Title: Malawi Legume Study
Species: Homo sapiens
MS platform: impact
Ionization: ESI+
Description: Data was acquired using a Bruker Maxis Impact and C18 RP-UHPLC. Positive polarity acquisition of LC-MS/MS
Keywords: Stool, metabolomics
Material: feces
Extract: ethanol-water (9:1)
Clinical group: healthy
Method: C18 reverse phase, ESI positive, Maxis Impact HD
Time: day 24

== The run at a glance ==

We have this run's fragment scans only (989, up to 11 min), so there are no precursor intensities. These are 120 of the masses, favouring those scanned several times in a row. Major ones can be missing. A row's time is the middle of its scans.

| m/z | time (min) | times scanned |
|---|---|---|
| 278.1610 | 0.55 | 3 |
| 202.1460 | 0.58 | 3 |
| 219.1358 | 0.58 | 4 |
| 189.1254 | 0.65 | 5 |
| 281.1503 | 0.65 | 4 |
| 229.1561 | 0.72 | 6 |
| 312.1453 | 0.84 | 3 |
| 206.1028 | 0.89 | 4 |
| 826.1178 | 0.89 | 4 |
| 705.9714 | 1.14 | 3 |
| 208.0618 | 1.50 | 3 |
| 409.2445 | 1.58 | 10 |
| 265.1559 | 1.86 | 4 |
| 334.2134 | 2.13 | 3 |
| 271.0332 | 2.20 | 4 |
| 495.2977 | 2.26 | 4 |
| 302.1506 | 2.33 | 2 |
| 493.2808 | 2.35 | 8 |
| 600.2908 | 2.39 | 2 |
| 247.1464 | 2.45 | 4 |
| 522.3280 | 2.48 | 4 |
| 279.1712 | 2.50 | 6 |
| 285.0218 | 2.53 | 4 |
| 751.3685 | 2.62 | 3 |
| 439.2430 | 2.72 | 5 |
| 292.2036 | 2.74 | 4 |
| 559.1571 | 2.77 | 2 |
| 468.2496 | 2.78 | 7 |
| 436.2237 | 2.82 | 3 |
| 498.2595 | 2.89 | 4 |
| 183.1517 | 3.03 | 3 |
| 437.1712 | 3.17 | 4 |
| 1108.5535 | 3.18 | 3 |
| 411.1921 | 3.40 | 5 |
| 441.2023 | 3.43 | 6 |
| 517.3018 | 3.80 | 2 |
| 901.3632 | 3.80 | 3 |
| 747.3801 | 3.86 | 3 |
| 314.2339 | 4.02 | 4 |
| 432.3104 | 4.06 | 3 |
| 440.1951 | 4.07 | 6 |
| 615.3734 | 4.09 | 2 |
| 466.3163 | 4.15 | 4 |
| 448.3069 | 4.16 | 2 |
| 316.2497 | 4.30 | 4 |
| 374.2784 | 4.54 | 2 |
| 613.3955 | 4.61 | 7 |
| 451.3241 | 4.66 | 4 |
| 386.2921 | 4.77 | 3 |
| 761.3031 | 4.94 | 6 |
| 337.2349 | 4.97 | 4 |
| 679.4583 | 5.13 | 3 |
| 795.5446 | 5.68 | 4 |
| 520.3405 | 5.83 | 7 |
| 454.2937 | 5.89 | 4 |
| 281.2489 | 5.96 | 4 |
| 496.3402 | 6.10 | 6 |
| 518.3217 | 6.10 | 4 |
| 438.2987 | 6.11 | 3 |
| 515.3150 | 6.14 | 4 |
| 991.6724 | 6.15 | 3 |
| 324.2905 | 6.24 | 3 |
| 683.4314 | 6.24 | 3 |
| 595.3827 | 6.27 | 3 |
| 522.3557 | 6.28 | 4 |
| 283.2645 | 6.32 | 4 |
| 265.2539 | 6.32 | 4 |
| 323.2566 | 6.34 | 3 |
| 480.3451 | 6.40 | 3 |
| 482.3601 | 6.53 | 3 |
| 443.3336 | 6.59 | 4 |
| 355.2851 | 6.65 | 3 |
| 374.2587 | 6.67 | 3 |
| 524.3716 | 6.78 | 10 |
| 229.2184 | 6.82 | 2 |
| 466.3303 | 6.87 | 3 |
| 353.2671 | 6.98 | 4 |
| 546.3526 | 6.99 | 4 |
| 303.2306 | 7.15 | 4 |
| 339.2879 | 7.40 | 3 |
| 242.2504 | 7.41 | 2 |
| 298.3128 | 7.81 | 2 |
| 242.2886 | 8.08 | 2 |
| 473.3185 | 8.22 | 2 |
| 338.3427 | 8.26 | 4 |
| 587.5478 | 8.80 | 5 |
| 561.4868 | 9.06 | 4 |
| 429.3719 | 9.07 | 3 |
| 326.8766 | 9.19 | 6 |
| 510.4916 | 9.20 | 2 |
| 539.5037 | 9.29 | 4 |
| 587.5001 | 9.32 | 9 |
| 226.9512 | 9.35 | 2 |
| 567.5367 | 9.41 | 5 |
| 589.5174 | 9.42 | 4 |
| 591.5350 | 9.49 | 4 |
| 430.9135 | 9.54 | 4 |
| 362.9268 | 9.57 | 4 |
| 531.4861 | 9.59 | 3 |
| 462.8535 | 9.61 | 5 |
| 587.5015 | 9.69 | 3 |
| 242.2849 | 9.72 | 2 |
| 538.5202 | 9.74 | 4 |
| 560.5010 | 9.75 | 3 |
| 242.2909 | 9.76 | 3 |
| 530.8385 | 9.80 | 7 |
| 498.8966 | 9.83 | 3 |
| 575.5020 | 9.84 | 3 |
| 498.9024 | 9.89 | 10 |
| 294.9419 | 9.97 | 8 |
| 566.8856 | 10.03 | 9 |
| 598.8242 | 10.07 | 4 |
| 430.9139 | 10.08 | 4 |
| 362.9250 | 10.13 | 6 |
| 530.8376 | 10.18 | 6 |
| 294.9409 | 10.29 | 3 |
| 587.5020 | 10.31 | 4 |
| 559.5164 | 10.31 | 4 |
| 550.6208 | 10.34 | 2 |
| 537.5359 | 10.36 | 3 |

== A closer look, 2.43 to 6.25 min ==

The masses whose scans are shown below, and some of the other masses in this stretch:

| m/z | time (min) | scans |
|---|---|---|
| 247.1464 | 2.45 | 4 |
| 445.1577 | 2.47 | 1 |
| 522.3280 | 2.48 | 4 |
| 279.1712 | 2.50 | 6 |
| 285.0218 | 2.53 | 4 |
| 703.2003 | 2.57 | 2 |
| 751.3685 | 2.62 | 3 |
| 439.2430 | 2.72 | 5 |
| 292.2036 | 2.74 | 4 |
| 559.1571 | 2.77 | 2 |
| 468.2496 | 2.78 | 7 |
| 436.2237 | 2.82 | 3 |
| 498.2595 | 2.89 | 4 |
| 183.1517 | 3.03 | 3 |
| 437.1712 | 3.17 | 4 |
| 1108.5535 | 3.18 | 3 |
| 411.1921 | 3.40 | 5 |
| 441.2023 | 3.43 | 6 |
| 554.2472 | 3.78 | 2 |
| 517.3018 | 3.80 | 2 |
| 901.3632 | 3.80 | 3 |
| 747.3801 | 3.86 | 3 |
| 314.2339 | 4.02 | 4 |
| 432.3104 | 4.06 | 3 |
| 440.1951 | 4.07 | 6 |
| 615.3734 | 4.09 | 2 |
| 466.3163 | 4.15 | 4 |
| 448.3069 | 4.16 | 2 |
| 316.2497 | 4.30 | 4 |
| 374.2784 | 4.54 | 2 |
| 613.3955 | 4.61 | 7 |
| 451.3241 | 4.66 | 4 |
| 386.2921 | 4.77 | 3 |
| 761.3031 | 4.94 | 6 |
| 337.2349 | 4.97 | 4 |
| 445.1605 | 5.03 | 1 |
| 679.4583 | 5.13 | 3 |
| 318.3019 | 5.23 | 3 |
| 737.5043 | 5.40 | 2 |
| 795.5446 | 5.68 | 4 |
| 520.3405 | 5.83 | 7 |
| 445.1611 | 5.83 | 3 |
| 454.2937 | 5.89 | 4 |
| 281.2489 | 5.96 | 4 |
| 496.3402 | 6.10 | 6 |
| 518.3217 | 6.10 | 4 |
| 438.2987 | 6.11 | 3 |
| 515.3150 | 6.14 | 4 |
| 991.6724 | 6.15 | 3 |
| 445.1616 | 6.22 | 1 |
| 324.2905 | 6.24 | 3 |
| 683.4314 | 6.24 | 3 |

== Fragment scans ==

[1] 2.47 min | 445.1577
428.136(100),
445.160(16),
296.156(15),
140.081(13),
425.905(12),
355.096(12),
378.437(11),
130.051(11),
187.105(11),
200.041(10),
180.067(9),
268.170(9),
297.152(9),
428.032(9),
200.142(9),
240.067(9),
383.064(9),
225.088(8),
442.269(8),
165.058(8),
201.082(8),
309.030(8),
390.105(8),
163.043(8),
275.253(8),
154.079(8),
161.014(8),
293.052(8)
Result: Not annotated.

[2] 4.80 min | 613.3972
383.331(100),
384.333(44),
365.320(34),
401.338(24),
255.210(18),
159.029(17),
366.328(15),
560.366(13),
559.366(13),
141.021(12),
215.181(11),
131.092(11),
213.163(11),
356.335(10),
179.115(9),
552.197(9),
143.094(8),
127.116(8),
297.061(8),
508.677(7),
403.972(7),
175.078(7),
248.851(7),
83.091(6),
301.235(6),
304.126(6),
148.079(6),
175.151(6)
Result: C33H57O10+; most likely C33H56O10 as [M+H]+. No structure assigned.
Peaks:
  559.366 C33H51O7+ loss of 3 H2O
  383.331 C27H43O+
  301.235 C17H33O4+
  297.061 C13H13O8+
  255.210 C19H27+
  215.181 C16H23+
  213.163 C16H21+
  159.029 C6H7O5+
Chance of each structure for C33H56O10 [M+H]+:
  cholestane-3,7,12,25-tetrol-3-glucuronide, CC(CCCC(C)(C)O)C1CCC2C3C(O)CC4CC(OC5OC(C(=O)O)C(O)C(O)C5O)CCC4(C)C3CC(O)C12C: 0.22
  CC(CO)CCCC(C)C1CCC2C3C(O)CC4CC(OC5OC(C(=O)O)C(O)C(O)C5O)CCC4(C)C3CC(O)C12C (in silico): 0.03
  other: 0.75

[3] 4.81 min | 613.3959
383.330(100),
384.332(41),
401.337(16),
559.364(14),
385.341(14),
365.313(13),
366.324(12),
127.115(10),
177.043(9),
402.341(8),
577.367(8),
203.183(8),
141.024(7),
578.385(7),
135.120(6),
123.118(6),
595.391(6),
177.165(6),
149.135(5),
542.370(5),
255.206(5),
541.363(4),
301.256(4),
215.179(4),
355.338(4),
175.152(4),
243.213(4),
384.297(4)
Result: C33H57O10+; most likely C33H56O10 as [M+H]+. No structure assigned. A better scan would help confirm this.
Peaks:
  559.364 C33H51O7+ loss of 3 H2O
  383.330 C27H43O+
  215.179 C16H23+
  177.165 C13H21+
Chance of each structure for C33H56O10 [M+H]+:
  cholestane-3,7,12,25-tetrol-3-glucuronide, CC(CCCC(C)(C)O)C1CCC2C3C(O)CC4CC(OC5OC(C(=O)O)C(O)C(O)C5O)CCC4(C)C3CC(O)C12C: 0.31
  CC(CO)CCCC(C)C1CCC2C3C(O)CC4CC(OC5OC(C(=O)O)C(O)C(O)C5O)CCC4(C)C3CC(O)C12C (in silico): 0.03
  CC(C)CC(CC(C)C1CCC2C3C(O)CC4CC(O)CCC4(C)C3CC(O)C12C)OC1OC(C(=O)O)C(O)C(O)C1O: 0.03
  other: 0.63

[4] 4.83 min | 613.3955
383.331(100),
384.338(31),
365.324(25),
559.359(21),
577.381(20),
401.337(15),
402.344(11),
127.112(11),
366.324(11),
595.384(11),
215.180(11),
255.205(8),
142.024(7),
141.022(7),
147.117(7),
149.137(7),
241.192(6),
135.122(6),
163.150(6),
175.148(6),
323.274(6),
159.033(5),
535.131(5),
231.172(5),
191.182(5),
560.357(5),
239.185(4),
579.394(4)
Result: Tentatively cholestane-3,7,12,25-tetrol-3-glucuronide, CC(CCCC(C)(C)O)C1CCC2C3C(O)CC4CC(OC5OC(C(=O)O)C(O)C(O)C5O)CCC4(C)C3CC(O)C12C or a related isomer (C33H56O10, [M+H]+). Likely class: Steroids and steroid derivatives.
Peaks:
  595.384 C33H55O9+ loss of H2O
  559.359 C33H51O7+ loss of 3 H2O
  383.331 C27H43O+
  323.274 C24H35+
  215.180 C16H23+
  175.148 C13H19+
  147.117 C11H15+
  127.112 C8H15O+
Chance of each structure for C33H56O10 [M+H]+:
  cholestane-3,7,12,25-tetrol-3-glucuronide, CC(CCCC(C)(C)O)C1CCC2C3C(O)CC4CC(OC5OC(C(=O)O)C(O)C(O)C5O)CCC4(C)C3CC(O)C12C: 0.19
  other: 0.81

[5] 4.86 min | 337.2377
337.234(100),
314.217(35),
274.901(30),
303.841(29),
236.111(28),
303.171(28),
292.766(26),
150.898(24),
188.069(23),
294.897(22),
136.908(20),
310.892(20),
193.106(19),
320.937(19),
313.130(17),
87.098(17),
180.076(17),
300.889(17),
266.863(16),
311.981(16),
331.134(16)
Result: Best ion formula, uncertain: C20H33O4+. A better scan would help confirm this.

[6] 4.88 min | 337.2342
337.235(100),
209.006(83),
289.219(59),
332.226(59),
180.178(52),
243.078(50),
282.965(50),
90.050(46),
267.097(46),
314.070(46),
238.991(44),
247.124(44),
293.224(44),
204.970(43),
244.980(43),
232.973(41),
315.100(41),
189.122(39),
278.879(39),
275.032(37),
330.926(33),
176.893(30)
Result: Best ion formula, uncertain: C18H34NaO4+. This ion alone may not settle the call.

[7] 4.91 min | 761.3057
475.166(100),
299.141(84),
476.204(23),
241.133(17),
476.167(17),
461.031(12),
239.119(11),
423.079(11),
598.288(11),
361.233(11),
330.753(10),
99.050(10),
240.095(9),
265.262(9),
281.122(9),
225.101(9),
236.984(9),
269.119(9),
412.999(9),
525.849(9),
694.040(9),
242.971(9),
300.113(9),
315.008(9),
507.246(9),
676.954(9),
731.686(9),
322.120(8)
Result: Best ion formula, uncertain: C39H45N4O12+. Likely class: Tetrapyrroles and derivatives.
Peaks:
  361.233 C17H33N2O6+
  300.113 C19H14N3O+
  269.119 C17H17O3+
  265.262 C17H33N2+
  241.133 C15H17N2O+
  239.119 C15H15N2O+
  225.101 C14H13N2O+
Chance of each structure for C39H44N4O12 [M+H]+:
  Bilirubin glucuronide, C=CC1=C(C)C(=Cc2[nH]c(Cc3[nH]c(C=C4NC(=O)C(C)=C4C=C)c(C)c3CCC(=O)O)c(CCC(=O)OC3OC(C(=O)O)C(O)C(O)C3O)c2C)NC1=O: 0.22
  mono(glucosyluronic acid)bilirubin, C=CC1=C(C)C(=Cc2[nH]c(Cc3[nH]c(C=C4NC(=O)C(C)=C4C=C)c(C)c3CCC(=O)OC3OC(C(=O)O)C(O)C(O)C3O)c(CCC(=O)O)c2C)NC1=O: 0.14
  C=CC1=C(C)C(=Cc2[nH]c(Cc3[nH]c(C=C4NC(=O)C(C)=C4C=C)c(C)c3CCC(=O)OC3C(O)C(O)OC(C(=O)O)C3O)c(CCC(=O)O)c2C)NC1=O: 0.06
  C=CC1=C(C)C(=Cc2[nH]c(Cc3[nH]c(C=C4NC(=O)C(C)=C4C=C)c(C)c3CCC(=O)O)c(CCC(=O)OC3C(O)OC(C(=O)O)C(O)C3O)c2C)NC1=O: 0.05
  C=CC1=C(C)C(=CC2=NC(Cc3[nH]c(C=C4NC(=O)C(C)=C4C=C)c(C)c3CCC(=O)OC3OC(C(=O)O)C(O)C(O)C3O)C(CCC(=O)O)=C2C)NC1=O: 0.04
  other: 0.49

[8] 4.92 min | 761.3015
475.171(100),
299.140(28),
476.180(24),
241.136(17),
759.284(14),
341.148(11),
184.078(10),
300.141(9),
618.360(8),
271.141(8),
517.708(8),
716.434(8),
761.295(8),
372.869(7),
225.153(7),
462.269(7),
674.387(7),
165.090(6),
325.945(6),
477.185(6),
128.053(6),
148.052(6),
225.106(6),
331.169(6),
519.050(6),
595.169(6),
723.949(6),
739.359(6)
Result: C39H45N4O12+; most likely C39H44N4O12 as [M+H]+. No structure assigned. A better scan would help confirm this.
Peaks:
  761.295 precursor
  595.169 C28H27N4O11+
  299.140 C17H19N2O3+
  165.090 C10H13O2+
  148.052 C7H6N3O+
Chance of each structure for C39H44N4O12 [M+H]+:
  Bilirubin glucuronide, C=CC1=C(C)C(=Cc2[nH]c(Cc3[nH]c(C=C4NC(=O)C(C)=C4C=C)c(C)c3CCC(=O)O)c(CCC(=O)OC3OC(C(=O)O)C(O)C(O)C3O)c2C)NC1=O: 0.15
  mono(glucosyluronic acid)bilirubin, C=CC1=C(C)C(=Cc2[nH]c(Cc3[nH]c(C=C4NC(=O)C(C)=C4C=C)c(C)c3CCC(=O)OC3OC(C(=O)O)C(O)C(O)C3O)c(CCC(=O)O)c2C)NC1=O: 0.08
  C=CC1=C(C)C(=Cc2[nH]c(Cc3[nH]c(C=C4NC(=O)C(C)=C4C=C)c(C)c3CCC(=O)O)c(CCC(=O)OC3C(O)OC(C(=O)O)C(O)C3O)c2C)NC1=O: 0.04
  C=CC1=C(C)C(=Cc2[nH]c(Cc3[nH]c(C=C4NC(=O)C(C)=C4C=C)c(C)c3CCC(=O)OC3C(O)C(O)OC(C(=O)O)C3O)c(CCC(=O)O)c2C)NC1=O: 0.03
  other: 0.70

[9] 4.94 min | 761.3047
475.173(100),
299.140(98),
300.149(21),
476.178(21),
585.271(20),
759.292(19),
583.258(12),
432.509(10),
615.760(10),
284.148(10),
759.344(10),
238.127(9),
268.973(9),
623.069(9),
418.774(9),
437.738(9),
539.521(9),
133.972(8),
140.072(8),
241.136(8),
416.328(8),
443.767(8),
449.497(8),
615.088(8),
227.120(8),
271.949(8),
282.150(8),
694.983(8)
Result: Best ion formula, uncertain: C39H45N4O12+.
Peaks:
  585.271 C33H37N4O6+
  300.149 C20H18N3+
  299.140 C17H19N2O3+
  282.150 C18H20NO2+
  133.972 C2NO6+
Chance of each structure for C39H44N4O12 [M+H]+:
  Bilirubin glucuronide, C=CC1=C(C)C(=Cc2[nH]c(Cc3[nH]c(C=C4NC(=O)C(C)=C4C=C)c(C)c3CCC(=O)O)c(CCC(=O)OC3OC(C(=O)O)C(O)C(O)C3O)c2C)NC1=O: 0.22
  mono(glucosyluronic acid)bilirubin, C=CC1=C(C)C(=Cc2[nH]c(Cc3[nH]c(C=C4NC(=O)C(C)=C4C=C)c(C)c3CCC(=O)OC3OC(C(=O)O)C(O)C(O)C3O)c(CCC(=O)O)c2C)NC1=O: 0.08
  C=CC1=C(C)C(=CC2=NC(Cc3[nH]c(C=C4NC(=O)C(C)=C4C=C)c(C)c3CCC(=O)OC3OC(C(=O)O)C(O)C(O)C3O)C(CCC(=O)O)=C2C)NC1=O: 0.05
  other: 0.65

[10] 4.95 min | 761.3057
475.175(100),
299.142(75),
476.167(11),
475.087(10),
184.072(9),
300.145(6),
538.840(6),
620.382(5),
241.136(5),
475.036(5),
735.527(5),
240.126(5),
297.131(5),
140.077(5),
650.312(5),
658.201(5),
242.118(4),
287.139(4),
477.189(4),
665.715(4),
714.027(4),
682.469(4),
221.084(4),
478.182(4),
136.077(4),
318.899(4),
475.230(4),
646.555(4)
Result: Best ion formula, uncertain: C39H45N4O12+.
Peaks:
  658.201 C34H32N3O11+
  475.036 C18H11N4O12+
  287.139 C16H19N2O3+
  242.118 C15H16NO2+
  241.136 C15H17N2O+
  184.072 C7H10N3O3+
Chance of each structure for C39H44N4O12 [M+H]+:
  Bilirubin glucuronide, C=CC1=C(C)C(=Cc2[nH]c(Cc3[nH]c(C=C4NC(=O)C(C)=C4C=C)c(C)c3CCC(=O)O)c(CCC(=O)OC3OC(C(=O)O)C(O)C(O)C3O)c2C)NC1=O: 0.22
  mono(glucosyluronic acid)bilirubin, C=CC1=C(C)C(=Cc2[nH]c(Cc3[nH]c(C=C4NC(=O)C(C)=C4C=C)c(C)c3CCC(=O)OC3OC(C(=O)O)C(O)C(O)C3O)c(CCC(=O)O)c2C)NC1=O: 0.11
  C=CC1=C(C)C(=CC2=NC(Cc3[nH]c(C=C4NC(=O)C(C)=C4C=C)c(C)c3CCC(=O)OC3OC(C(=O)O)C(O)C(O)C3O)C(CCC(=O)O)=C2C)NC1=O: 0.07
  C=CC1=C(C)C(=Cc2[nH]c(Cc3[nH]c(C=C4NC(=O)C(C)=C4C=C)c(C)c3CCC(=O)O)c(CCC(=O)OC3C(O)OC(C(=O)O)C(O)C3O)c2C)NC1=O: 0.04
  other: 0.56

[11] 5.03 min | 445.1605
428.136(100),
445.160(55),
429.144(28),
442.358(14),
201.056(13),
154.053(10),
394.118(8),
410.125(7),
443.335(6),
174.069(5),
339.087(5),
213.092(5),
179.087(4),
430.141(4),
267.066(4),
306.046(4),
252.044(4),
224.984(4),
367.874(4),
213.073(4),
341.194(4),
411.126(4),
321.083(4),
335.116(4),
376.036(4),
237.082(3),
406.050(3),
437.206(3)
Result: Precursor loses NH3 to 428.136. Formula candidates: C14H29N4O10S+, score 0.09.

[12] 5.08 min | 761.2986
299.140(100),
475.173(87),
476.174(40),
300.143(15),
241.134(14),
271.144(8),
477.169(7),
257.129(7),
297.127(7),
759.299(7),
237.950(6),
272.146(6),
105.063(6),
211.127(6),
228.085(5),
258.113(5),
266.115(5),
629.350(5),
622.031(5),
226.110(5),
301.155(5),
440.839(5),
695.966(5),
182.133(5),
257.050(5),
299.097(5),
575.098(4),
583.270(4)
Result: C39H45N4O12+; most likely C39H44N4O12 as [M+H]+. No structure assigned.
Peaks:
  575.098 C28H19N2O12+
  301.155 C17H21N2O3+
  299.140 C17H19N2O3+
  297.127 C22H17O+
  272.146 C8H22N3O7+
  271.144 C16H19N2O2+
  258.113 C15H16NO3+
  257.129 C15H17N2O2+
  241.134 C15H17N2O+
Chance of each structure for C39H44N4O12 [M+H]+:
  Bilirubin glucuronide, C=CC1=C(C)C(=Cc2[nH]c(Cc3[nH]c(C=C4NC(=O)C(C)=C4C=C)c(C)c3CCC(=O)O)c(CCC(=O)OC3OC(C(=O)O)C(O)C(O)C3O)c2C)NC1=O: 0.22
  mono(glucosyluronic acid)bilirubin, C=CC1=C(C)C(=Cc2[nH]c(Cc3[nH]c(C=C4NC(=O)C(C)=C4C=C)c(C)c3CCC(=O)OC3OC(C(=O)O)C(O)C(O)C3O)c(CCC(=O)O)c2C)NC1=O: 0.13
  C=CC1=C(C)C(=Cc2[nH]c(Cc3[nH]c(C=C4NC(=O)C(C)=C4C=C)c(C)c3CCC(=O)O)c(CCC(=O)OC3C(O)OC(C(=O)O)C(O)C3O)c2C)NC1=O: 0.12
  C=CC1=C(C)C(=Cc2[nH]c(Cc3[nH]c(C=C4NC(=O)C(C)=C4C=C)c(C)c3CCC(=O)OC3C(O)C(O)OC(C(=O)O)C3O)c(CCC(=O)O)c2C)NC1=O: 0.04
  C=CC1=C(C)C(=Cc2[nH]c(Cc3[nH]c(C=C4NC(=O)C(C)=C4C=C)c(C)c3CCC(=O)O)c(CCC(=O)OC3C(O)C(O)OC(C(=O)O)C3O)c2C)NC1=O: 0.03
  other: 0.46

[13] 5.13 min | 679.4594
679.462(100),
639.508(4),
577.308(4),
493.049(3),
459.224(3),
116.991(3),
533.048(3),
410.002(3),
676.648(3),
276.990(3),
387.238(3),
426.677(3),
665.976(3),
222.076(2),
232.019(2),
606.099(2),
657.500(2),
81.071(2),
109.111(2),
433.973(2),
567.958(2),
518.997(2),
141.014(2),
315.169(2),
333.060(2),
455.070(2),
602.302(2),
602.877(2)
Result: Best ion formula, uncertain: C33H68NaO12+. This ion alone may not settle the call.

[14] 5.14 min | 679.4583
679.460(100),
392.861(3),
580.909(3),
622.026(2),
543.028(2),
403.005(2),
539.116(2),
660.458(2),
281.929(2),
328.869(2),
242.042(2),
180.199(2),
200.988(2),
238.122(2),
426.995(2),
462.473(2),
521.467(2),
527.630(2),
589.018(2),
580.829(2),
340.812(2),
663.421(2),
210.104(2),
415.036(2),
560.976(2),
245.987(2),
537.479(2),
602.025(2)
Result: Best ion formula, uncertain: C33H68NaO12+. This ion alone may not settle the call.

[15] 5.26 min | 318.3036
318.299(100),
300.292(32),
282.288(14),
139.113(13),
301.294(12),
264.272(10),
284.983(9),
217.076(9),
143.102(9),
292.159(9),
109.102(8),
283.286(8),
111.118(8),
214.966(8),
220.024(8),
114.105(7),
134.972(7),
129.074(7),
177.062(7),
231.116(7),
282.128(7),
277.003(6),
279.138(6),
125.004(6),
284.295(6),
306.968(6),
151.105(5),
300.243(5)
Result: Precursor loses H2O to 300.292, 3 H2O to 264.272.

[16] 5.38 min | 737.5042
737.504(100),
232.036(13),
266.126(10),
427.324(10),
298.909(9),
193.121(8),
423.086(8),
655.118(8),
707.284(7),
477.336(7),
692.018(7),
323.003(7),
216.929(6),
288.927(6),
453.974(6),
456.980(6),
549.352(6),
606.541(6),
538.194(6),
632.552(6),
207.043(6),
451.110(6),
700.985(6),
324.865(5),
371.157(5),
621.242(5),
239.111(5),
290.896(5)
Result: Composition C36H74NaO13+; not identified further. This ion alone may not settle the call.

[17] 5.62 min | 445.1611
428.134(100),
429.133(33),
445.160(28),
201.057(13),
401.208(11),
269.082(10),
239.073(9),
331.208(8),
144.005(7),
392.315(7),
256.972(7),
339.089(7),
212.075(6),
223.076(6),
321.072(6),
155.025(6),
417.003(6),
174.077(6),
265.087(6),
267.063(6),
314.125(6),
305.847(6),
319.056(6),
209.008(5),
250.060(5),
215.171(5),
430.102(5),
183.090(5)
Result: Best ion formula, uncertain: C22H25N2O8+.
Peaks:
  445.160 precursor
  428.134 C22H22NO8+ loss of NH3
  339.089 C19H15O6+
  321.072 C14H13N2O7+
  319.056 C14H11N2O7+
  314.125 C14H20NO7+
  269.082 C16H13O4+
  267.063 C11H11N2O6+
  265.087 C17H13O3+
  223.076 C15H11O2+
  209.008 C9H5O6+
  174.077 C7H12NO4+

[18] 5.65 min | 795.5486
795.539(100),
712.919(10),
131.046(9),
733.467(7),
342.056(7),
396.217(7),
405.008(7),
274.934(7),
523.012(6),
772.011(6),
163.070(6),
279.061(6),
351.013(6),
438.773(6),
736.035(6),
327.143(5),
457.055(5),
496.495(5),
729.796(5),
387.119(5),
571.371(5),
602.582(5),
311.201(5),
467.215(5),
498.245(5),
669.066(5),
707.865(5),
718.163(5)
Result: Best ion formula, uncertain: C39H80NaO14+. This ion alone may not settle the call.

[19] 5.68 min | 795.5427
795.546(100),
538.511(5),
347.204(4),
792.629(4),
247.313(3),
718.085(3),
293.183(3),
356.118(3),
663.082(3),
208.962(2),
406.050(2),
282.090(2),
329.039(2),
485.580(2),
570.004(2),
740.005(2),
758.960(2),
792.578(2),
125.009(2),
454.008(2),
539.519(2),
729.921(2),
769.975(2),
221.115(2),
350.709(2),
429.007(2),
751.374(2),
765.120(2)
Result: Best ion formula, uncertain: C39H80NaO14+. This ion alone may not settle the call.

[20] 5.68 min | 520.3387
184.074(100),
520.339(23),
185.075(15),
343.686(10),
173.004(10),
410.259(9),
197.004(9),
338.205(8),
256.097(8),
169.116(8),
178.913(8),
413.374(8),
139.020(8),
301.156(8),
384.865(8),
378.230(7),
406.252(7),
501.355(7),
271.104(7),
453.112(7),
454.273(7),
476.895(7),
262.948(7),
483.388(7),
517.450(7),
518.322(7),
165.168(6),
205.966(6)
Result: A weak lead: LPC 18:2, C26H50NO7P, [M+H]+.
Peaks:
  520.339 precursor
  454.273 C24H41NO5P+
  406.252 C23H37NO3P+
  301.156 C15H26O4P+

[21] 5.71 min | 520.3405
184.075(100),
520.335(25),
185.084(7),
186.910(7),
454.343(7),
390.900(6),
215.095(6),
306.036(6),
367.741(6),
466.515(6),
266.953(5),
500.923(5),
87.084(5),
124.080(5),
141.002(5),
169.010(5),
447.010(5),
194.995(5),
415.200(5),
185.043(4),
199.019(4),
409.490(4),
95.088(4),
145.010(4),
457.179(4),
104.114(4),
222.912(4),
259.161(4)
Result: A weak lead: LPC 18:2, C26H50NO7P, [M+H]+.
Peaks:
  520.335 precursor
  184.075 C12H10NO+

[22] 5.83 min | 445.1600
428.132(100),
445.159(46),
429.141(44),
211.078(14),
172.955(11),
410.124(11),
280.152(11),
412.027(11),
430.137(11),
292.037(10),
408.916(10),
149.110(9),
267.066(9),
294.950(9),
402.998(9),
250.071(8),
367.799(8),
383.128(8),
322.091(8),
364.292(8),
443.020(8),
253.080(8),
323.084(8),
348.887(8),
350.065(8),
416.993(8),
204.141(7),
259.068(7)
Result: Precursor loses NH3 to 428.132, H2O + NH3 to 410.124. Formula candidates: C20H24F3N2O6+, score 0.22.

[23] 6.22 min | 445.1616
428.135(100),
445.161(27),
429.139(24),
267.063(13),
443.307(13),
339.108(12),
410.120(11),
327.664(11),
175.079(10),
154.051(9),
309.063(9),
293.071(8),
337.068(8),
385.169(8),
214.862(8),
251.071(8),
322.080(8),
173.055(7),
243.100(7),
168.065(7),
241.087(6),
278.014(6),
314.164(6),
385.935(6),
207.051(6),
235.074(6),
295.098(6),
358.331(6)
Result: Precursor loses NH3 to 428.135. Formula candidates: C20H24F3N2O6+, score 0.20; C23H26FN2O4S+, score 0.17.

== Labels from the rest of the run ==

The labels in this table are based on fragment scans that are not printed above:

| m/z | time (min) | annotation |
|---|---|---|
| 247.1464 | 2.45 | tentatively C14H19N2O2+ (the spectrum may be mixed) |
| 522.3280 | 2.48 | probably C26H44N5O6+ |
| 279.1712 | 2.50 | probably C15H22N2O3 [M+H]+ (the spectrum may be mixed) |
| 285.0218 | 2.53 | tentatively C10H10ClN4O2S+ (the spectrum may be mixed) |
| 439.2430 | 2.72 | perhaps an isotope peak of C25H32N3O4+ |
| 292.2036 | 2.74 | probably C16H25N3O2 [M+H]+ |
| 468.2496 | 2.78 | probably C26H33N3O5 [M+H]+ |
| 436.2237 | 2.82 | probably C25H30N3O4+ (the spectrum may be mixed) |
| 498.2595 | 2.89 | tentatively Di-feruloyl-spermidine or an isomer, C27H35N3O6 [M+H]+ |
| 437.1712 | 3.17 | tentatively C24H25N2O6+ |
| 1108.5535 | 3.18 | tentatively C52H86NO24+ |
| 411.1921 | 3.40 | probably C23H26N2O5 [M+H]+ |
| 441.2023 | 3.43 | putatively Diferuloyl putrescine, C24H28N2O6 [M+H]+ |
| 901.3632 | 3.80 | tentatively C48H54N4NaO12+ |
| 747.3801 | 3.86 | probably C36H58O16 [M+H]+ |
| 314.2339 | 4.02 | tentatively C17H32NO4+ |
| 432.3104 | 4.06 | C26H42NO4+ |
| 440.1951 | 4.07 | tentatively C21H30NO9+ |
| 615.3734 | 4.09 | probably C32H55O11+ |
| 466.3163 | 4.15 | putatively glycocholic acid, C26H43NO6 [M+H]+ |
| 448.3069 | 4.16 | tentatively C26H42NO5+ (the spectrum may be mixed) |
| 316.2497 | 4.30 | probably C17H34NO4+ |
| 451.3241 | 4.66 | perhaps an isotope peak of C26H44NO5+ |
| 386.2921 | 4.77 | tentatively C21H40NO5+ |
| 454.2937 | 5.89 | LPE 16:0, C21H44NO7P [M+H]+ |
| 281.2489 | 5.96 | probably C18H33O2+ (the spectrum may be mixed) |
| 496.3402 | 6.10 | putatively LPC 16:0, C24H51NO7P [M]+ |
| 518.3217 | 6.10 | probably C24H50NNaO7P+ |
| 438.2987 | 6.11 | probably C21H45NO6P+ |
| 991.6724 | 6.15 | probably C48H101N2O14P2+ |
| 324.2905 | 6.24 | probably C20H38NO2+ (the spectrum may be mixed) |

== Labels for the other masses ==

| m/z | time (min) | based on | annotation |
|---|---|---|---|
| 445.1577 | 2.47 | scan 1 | unknown |
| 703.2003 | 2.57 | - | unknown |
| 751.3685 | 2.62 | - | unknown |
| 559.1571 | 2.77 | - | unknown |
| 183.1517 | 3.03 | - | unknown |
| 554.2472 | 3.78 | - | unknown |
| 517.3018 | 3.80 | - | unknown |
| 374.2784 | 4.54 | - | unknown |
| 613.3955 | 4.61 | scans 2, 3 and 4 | tentatively cholestane-3,7,12,25-tetrol-3-glucuronide or an isomer, C33H56O10 [M+H]+ |
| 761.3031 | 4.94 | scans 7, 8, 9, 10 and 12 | probably C39H44N4O12 [M+H]+ |
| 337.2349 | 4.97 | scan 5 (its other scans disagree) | tentatively C20H33O4+ |
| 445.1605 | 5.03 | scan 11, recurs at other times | unknown (perhaps background, or a peak's tail) |
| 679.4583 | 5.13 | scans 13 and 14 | tentatively C33H68NaO12+ |
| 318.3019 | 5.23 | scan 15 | unknown |
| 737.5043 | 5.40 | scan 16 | probably C36H74NaO13+ |
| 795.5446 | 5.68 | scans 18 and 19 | tentatively C39H80NaO14+ |
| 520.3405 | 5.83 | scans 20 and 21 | tentatively LPC 18:2, C26H50NO7P [M+H]+ |
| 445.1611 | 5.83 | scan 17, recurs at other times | tentatively C22H25N2O8+ (perhaps background, or a peak's tail) |
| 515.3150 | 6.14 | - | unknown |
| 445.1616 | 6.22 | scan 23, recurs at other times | unknown (perhaps background, or a peak's tail) |
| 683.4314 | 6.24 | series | likely an ethoxylated polymer, one of a series 44.026 Da apart in neutral mass |